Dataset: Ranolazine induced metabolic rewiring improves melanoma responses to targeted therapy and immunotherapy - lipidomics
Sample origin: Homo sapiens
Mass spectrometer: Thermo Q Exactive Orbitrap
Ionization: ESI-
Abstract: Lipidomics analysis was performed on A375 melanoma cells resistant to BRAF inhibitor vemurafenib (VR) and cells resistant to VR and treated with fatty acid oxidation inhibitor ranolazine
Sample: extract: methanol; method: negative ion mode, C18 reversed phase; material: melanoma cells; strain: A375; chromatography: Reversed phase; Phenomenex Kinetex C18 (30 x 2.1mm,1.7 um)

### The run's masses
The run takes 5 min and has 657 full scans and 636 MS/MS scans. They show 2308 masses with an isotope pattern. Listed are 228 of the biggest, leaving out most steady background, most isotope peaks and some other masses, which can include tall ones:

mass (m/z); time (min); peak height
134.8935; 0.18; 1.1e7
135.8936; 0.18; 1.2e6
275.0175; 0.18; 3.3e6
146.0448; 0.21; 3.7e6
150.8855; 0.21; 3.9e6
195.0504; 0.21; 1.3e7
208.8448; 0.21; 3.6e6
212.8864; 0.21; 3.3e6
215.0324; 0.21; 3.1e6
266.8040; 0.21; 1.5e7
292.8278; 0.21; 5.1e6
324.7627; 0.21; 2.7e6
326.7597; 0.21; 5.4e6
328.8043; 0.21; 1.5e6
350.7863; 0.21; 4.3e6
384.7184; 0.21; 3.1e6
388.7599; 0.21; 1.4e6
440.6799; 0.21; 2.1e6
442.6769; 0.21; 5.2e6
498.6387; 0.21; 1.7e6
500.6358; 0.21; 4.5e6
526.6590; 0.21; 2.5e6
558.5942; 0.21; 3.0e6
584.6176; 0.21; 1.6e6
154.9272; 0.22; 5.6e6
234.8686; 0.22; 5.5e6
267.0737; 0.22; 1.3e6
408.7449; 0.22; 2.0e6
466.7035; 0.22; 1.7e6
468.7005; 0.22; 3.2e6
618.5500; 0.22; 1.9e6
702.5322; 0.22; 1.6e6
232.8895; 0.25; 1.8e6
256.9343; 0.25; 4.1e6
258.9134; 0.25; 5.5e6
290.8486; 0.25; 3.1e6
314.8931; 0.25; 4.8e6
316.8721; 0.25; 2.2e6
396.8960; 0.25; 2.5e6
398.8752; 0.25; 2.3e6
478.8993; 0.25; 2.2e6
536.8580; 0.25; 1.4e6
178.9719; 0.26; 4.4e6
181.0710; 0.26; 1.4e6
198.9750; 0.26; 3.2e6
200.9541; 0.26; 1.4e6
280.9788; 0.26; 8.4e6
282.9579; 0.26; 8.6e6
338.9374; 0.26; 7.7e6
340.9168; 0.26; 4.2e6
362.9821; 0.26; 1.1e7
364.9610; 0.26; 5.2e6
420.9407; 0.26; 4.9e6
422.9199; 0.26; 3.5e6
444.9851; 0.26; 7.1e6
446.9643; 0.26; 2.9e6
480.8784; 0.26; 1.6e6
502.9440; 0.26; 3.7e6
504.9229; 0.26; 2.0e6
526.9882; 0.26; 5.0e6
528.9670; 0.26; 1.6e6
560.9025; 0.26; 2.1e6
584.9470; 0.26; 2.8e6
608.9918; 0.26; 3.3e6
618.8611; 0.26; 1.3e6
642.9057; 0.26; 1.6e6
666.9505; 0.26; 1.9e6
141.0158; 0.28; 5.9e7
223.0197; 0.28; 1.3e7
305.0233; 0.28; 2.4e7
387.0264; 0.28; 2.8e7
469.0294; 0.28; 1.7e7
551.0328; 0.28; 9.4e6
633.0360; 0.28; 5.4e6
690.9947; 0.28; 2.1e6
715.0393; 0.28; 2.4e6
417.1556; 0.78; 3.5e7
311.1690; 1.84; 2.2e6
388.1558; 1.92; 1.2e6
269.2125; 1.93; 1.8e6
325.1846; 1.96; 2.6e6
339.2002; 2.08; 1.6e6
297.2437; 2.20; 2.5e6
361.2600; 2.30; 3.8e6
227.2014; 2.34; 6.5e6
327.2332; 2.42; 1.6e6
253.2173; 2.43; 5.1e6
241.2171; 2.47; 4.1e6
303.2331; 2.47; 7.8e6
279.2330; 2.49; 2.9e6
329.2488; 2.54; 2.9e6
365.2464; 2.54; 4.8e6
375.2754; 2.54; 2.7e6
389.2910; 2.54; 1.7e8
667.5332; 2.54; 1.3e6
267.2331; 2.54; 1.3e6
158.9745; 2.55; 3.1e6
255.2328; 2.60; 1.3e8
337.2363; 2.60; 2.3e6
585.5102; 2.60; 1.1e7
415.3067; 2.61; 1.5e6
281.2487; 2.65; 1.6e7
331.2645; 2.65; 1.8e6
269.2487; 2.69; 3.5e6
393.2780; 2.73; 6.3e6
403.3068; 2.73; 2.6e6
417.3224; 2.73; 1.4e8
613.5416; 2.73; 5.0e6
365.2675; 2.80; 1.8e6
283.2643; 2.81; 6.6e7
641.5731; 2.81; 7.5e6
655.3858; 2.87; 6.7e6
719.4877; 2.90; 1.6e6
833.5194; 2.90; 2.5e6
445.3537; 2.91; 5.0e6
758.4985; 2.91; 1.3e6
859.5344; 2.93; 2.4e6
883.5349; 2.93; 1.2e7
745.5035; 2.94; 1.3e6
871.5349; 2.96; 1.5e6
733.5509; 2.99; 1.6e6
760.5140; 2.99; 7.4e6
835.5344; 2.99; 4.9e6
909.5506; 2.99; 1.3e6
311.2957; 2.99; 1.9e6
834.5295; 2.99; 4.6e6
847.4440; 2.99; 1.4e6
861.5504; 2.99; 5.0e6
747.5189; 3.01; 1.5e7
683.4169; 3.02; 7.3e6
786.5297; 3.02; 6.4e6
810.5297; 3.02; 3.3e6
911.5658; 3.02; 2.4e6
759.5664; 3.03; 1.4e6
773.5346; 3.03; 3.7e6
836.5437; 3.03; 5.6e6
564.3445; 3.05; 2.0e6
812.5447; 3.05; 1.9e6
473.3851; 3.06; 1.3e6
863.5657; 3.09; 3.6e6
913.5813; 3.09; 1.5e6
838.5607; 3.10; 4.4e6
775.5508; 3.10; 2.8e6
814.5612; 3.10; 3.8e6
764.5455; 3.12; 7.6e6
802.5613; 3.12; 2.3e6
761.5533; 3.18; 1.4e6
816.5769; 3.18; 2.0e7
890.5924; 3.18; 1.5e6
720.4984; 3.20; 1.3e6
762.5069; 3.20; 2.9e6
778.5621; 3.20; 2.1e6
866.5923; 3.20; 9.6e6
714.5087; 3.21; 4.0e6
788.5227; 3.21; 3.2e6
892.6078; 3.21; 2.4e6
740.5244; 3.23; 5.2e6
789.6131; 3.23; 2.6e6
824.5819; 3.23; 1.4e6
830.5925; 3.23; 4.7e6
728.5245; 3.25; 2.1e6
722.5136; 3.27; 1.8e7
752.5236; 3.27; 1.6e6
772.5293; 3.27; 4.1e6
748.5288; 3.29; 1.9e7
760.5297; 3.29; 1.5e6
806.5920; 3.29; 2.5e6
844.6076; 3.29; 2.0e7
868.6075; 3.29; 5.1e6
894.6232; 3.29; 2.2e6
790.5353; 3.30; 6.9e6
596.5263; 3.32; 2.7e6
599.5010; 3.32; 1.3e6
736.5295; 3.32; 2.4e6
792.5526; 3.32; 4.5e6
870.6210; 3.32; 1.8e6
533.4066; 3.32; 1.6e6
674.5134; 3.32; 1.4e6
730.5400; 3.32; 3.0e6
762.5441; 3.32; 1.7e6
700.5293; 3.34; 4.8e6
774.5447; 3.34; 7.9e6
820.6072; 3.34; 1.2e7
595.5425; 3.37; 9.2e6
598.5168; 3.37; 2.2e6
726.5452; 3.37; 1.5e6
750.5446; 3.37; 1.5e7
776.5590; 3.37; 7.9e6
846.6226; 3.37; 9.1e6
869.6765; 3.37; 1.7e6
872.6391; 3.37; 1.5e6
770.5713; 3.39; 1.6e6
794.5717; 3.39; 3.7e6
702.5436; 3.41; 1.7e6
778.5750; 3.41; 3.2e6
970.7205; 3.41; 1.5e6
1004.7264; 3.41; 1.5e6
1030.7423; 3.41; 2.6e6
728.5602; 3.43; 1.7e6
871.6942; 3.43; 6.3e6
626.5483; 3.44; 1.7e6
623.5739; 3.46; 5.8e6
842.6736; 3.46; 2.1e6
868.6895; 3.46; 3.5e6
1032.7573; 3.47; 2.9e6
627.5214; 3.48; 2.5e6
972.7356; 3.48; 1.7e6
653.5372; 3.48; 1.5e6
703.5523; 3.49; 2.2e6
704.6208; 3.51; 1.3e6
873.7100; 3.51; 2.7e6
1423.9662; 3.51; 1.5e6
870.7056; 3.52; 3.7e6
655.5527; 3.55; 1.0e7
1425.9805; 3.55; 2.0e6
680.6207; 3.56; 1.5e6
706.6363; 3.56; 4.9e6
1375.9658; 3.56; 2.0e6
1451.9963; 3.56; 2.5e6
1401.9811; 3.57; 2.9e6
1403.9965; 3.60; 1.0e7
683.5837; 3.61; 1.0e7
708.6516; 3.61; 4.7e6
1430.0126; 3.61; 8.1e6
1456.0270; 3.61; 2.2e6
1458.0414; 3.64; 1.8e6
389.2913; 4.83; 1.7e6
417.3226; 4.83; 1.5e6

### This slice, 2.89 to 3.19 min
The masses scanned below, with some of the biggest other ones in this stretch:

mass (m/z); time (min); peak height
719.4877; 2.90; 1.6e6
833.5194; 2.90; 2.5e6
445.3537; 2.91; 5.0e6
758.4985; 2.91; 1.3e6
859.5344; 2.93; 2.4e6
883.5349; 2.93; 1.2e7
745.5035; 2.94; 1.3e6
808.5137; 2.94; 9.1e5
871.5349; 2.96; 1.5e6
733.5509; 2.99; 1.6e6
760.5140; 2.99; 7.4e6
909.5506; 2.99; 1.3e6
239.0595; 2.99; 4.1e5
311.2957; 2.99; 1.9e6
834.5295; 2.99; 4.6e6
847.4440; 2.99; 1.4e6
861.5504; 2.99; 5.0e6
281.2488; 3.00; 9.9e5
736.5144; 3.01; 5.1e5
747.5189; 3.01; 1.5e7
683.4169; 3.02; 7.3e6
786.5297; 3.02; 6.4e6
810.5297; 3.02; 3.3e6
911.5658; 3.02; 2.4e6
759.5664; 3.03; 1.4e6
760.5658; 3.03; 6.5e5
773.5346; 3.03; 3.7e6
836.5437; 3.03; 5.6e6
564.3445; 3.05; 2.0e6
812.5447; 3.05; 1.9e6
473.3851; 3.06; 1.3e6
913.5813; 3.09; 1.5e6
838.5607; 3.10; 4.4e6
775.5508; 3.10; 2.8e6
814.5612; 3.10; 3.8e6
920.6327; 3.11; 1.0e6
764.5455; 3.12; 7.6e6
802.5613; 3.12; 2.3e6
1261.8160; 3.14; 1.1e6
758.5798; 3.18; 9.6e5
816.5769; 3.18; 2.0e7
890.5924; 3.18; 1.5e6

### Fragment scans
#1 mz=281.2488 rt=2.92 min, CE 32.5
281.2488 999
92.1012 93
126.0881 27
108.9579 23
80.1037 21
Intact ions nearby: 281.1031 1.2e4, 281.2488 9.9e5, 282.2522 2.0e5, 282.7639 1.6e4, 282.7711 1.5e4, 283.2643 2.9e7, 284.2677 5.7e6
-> Ion formula C18H33O2-; adduct and structure open. Possibly formed in the source.

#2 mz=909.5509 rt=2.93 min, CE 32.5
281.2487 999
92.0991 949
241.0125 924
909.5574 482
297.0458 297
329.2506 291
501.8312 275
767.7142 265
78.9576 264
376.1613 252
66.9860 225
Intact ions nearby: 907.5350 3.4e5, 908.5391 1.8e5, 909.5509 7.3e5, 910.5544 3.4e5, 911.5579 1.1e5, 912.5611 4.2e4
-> Ion C49H82O13P-, likely [M-H]- of C49H83O13P; structure open.

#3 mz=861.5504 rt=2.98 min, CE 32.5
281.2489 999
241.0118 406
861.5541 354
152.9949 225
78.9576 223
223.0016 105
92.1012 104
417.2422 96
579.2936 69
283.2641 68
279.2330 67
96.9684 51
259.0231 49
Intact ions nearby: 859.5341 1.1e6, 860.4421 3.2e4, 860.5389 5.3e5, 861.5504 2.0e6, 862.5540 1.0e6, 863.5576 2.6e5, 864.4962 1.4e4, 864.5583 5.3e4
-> phosphatidylinositol; PI 18:1_18:1; C45H83O13P; [M-H]-.
Peak assignments:
- 861.5541 precursor
- 579.2936 C27H48O11P-
- 417.2422 C28H33O3-
- 283.2641 C18H35O2-
- 281.2489 C18H33O2-
- 279.2330 C18H31O2-
- 259.0231 C6H12O9P-
- 241.0118 C6H10O8P-
- 223.0016 C6H8O7P-
- 152.9949 C3H6O5P-

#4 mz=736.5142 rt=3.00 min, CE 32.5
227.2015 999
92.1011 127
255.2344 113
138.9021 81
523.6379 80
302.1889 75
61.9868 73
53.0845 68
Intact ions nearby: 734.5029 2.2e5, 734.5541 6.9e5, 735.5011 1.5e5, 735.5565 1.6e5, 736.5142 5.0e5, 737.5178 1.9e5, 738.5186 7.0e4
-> Ion C38H75NO10P-, likely [M-H]- of C38H76NO10P; structure open. (p = 0.76). Likely class: Glycerophospholipids.
Peak assignments:
- 302.1889 C15H29NO3P-
- 227.2015 C14H27O2-

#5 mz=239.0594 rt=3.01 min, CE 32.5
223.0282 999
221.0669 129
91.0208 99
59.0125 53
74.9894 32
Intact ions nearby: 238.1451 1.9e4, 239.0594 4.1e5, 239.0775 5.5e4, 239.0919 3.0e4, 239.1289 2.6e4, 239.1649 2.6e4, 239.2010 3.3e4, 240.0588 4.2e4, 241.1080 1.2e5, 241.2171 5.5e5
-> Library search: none. Candidate ion formulas, none certain: C11H12ClN2O2-, score 0.30; C8H15O6S-, score 0.10.

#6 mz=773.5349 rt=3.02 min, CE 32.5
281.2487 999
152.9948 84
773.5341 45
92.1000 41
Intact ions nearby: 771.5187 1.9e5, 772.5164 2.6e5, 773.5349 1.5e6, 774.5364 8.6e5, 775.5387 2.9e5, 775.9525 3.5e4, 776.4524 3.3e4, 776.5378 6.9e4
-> phosphatidylglycerol (or its isomer BMP); PG 18:1_18:1; C42H79O10P; [M-H]-. Chain lengths come from the fragments; sn-positions and double-bond positions are open.
Peak assignments:
- 773.5341 precursor
- 281.2487 C18H33O2-
- 152.9948 C3H6O5P-

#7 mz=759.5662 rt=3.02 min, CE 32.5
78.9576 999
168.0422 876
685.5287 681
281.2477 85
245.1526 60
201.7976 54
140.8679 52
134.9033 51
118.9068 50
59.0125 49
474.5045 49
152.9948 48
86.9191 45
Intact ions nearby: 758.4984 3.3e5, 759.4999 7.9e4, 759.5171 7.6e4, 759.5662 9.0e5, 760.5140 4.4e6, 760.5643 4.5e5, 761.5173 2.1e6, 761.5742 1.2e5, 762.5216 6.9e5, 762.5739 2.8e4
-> Ion formula C41H80N2O8P-; adduct and structure open. (p = 1.00). Likely class: Sphingolipids.
Peak assignments:
- 685.5287 C38H74N2O6P-
- 474.5045 C33H64N-
- 281.2477 C18H33O2-
- 168.0422 C4H11NO4P-

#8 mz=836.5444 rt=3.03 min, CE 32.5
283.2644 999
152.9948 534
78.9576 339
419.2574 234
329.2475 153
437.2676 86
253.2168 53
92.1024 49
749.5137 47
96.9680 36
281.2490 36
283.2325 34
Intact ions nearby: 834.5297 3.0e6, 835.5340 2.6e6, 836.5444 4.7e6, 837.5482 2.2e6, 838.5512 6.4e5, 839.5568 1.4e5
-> A weak lead: PS 40:5, C46H80NO10P, [M-H]-. (p = 0.52).
Peak assignments:
- 437.2676 C21H42O7P-
- 329.2475 C22H33O2-
- 283.2644 C18H35O2-
- 253.2168 C16H29O2-
- 152.9948 C3H6O5P-

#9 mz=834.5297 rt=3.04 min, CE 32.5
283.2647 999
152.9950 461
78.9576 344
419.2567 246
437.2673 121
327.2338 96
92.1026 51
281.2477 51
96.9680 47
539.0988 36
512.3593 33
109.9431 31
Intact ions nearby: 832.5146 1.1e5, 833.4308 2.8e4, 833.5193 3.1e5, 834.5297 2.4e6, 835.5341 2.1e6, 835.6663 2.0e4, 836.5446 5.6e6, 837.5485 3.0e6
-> Ion C46H77NO10P-, likely [M-H]- of C46H78NO10P; structure open. (p = 0.98). Likely class: Glycerophospholipids.
Peak assignments:
- 437.2673 C21H42O7P-
- 419.2567 C21H40O6P-
- 283.2647 C18H35O2-
- 281.2477 C18H33O2-
- 152.9950 C3H6O5P-

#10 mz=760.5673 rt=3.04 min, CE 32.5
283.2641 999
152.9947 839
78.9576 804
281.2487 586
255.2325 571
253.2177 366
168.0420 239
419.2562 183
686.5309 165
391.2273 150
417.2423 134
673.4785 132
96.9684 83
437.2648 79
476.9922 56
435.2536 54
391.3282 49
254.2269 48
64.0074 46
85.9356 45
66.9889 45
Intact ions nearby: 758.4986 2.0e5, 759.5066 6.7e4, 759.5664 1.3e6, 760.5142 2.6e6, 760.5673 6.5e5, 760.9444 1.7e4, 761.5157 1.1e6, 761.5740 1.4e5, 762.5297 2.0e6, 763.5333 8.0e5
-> Likely the lipid SM 34:2;O2 (C39H77N2O6P, [M+CH3COO]-). The selected precursor is its M+1 isotope peak. (p = 0.83) The spectrum may be mixed.

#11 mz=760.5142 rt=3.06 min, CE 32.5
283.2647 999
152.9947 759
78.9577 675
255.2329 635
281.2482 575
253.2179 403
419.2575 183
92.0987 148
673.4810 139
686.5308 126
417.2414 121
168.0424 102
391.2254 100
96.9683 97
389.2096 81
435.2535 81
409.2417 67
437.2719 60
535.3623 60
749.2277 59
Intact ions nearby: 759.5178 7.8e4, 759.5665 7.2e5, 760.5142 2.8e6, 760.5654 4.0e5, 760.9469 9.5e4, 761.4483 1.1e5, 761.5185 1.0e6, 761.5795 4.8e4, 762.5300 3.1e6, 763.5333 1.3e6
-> Fragments are those of a phosphatidylserine. Mass fits PS 34:1, C40H76NO10P, as [M-H]-. Sum composition; the individual chains are not resolved.
Peak assignments:
- 673.4810 C37H70O8P-
- 535.3623 C31H51O7-
- 419.2575 C21H40O6P-
- 417.2414 C21H38O6P-
- 391.2254 C19H36O6P-
- 389.2096 C19H34O6P-
- 283.2647 C18H35O2-
- 281.2482 C18H33O2-
- 255.2329 C16H31O2-
- 253.2179 C16H29O2-
- 168.0424 C4H11NO4P-
- 152.9947 C3H6O5P-

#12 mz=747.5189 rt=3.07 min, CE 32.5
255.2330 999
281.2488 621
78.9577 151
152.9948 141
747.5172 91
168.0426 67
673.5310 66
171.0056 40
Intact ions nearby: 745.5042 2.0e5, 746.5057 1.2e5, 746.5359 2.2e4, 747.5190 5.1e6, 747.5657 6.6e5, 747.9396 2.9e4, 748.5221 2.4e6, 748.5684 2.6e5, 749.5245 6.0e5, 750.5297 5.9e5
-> Level 3: PG 16:0_18:1 | C40H77O10P | [M-H]-.
Peak assignments:
- 747.5172 precursor
- 281.2488 C18H33O2-
- 255.2330 C16H31O2-
- 171.0056 C3H8O6P-
- 152.9948 C3H6O5P-

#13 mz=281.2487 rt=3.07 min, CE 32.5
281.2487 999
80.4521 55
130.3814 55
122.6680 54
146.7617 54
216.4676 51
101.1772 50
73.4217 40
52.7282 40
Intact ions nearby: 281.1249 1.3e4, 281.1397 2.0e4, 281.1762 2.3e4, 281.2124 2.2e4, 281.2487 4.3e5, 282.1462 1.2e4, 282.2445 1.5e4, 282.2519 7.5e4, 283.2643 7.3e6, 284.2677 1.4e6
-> Best ion formula, uncertain: C18H33O2-. A better scan would help confirm this.

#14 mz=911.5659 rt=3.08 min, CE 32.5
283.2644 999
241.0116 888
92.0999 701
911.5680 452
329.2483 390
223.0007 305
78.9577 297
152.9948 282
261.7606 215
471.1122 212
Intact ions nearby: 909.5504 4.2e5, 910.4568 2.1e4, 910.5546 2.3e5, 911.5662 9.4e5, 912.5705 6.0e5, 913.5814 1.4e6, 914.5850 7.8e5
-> [M-H]- of PI 18:0_22:5, C49H85O13P (rule-based lipid annotation).
Peak assignments:
- 911.5680 precursor
- 329.2483 C22H33O2-
- 283.2644 C18H35O2-
- 241.0116 C6H10O8P-
- 223.0007 C6H8O7P-
- 152.9948 C3H6O5P-

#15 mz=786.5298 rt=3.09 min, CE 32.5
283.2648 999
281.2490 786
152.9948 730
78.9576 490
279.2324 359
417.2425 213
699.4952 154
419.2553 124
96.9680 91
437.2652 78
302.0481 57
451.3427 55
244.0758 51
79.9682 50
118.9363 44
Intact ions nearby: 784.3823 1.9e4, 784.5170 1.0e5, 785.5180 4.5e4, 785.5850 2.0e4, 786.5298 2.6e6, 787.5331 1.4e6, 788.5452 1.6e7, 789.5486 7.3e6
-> Fragments are those of a phosphatidylserine. Mass fits PS 36:2, C42H78NO10P, as [M-H]-.
Peak assignments:
- 699.4952 C39H72O8P-
- 451.3427 C27H47O5-
- 419.2553 C21H40O6P-
- 417.2425 C28H33O3-
- 283.2648 C18H35O2-
- 281.2490 C18H33O2-
- 279.2324 C18H31O2-
- 244.0758 C17H10NO-
- 152.9948 C3H6O5P-

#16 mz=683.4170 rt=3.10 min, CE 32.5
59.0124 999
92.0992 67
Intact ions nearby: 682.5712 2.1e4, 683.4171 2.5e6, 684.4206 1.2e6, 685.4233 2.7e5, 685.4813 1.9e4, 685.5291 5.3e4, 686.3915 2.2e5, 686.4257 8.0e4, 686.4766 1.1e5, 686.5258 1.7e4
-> Best ion formula, uncertain: C40H59O9-. A better scan would help confirm this.

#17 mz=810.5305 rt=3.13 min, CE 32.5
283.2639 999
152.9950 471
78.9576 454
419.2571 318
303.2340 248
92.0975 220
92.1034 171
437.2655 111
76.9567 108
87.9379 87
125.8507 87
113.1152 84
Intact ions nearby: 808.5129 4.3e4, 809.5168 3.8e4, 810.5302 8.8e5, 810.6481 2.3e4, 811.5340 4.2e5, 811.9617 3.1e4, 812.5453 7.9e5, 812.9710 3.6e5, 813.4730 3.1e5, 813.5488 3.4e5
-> Ion C44H77NO10P-, likely [M-H]- of C44H78NO10P; structure open. (p = 0.93). Likely class: Glycerophospholipids.
Peak assignments:
- 437.2655 C21H42O7P-
- 419.2571 C21H40O6P-
- 283.2639 C18H35O2-
- 152.9950 C3H6O5P-

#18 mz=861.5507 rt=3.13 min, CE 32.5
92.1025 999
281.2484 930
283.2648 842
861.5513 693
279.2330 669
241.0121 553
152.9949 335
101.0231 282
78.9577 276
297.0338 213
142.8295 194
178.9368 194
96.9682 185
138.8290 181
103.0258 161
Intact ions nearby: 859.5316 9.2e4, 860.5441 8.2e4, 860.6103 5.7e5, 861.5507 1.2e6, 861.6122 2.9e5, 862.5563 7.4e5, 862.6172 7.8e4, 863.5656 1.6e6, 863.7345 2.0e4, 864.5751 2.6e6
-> [M-H]- of PI 36:2, C45H83O13P (rule-based lipid annotation).
Peak assignments:
- 861.5513 precursor
- 283.2648 C18H35O2-
- 281.2484 C18H33O2-
- 279.2330 C18H31O2-
- 241.0121 C6H10O8P-
- 152.9949 C3H6O5P-

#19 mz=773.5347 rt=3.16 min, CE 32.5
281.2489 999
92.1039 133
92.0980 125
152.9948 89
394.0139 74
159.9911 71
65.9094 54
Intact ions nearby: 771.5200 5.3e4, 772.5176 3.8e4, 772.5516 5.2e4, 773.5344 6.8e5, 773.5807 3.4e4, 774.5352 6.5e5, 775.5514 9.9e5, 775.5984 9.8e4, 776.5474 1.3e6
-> phosphatidylglycerol (or its isomer BMP); PG 18:1_18:1; C42H79O10P; [M-H]-.
Peak assignments:
- 281.2489 C18H33O2-
- 152.9948 C3H6O5P-

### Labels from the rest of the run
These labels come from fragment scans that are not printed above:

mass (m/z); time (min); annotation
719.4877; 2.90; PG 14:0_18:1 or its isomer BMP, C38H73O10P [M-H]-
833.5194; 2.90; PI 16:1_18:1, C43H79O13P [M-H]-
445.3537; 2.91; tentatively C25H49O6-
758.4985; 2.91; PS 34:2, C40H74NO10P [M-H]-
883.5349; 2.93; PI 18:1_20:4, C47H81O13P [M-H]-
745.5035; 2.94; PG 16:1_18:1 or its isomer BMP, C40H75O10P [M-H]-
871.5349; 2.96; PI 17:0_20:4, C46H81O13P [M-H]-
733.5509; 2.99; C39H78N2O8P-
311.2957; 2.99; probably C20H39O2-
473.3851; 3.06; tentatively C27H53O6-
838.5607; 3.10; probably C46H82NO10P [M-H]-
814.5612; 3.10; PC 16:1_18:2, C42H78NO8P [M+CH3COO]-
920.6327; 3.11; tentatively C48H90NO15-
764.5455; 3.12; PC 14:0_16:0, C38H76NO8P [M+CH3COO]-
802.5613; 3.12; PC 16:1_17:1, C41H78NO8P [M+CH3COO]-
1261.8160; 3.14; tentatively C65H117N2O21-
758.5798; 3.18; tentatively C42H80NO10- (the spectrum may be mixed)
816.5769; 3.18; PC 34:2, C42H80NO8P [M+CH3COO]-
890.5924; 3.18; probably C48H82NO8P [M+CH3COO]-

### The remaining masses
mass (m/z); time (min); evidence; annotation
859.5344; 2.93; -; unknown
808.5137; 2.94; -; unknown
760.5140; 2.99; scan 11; PS 34:1, C40H76NO10P [M-H]-
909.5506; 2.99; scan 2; probably C49H83O13P [M-H]-
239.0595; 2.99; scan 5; unknown
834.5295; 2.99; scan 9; probably C46H78NO10P [M-H]-
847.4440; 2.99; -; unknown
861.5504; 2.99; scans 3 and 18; PI 18:1_18:1, C45H83O13P [M-H]-
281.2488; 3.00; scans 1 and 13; probably C18H33O2-
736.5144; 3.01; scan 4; probably C38H76NO10P [M-H]-
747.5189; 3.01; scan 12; PG 16:0_18:1 or its isomer BMP, C40H77O10P [M-H]-
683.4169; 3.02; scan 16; tentatively C40H59O9-
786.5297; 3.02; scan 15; PS 36:2, C42H78NO10P [M-H]-
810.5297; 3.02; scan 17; probably C44H78NO10P [M-H]-
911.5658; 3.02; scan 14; PI 18:0_22:5, C49H85O13P [M-H]-
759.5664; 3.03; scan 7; C41H80N2O8P-
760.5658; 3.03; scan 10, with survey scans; probably an isotope peak of 759.5664
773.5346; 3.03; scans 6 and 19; PG 18:1_18:1 or its isomer BMP, C42H79O10P [M-H]-
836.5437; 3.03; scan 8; tentatively PS 40:5, C46H80NO10P [M-H]-
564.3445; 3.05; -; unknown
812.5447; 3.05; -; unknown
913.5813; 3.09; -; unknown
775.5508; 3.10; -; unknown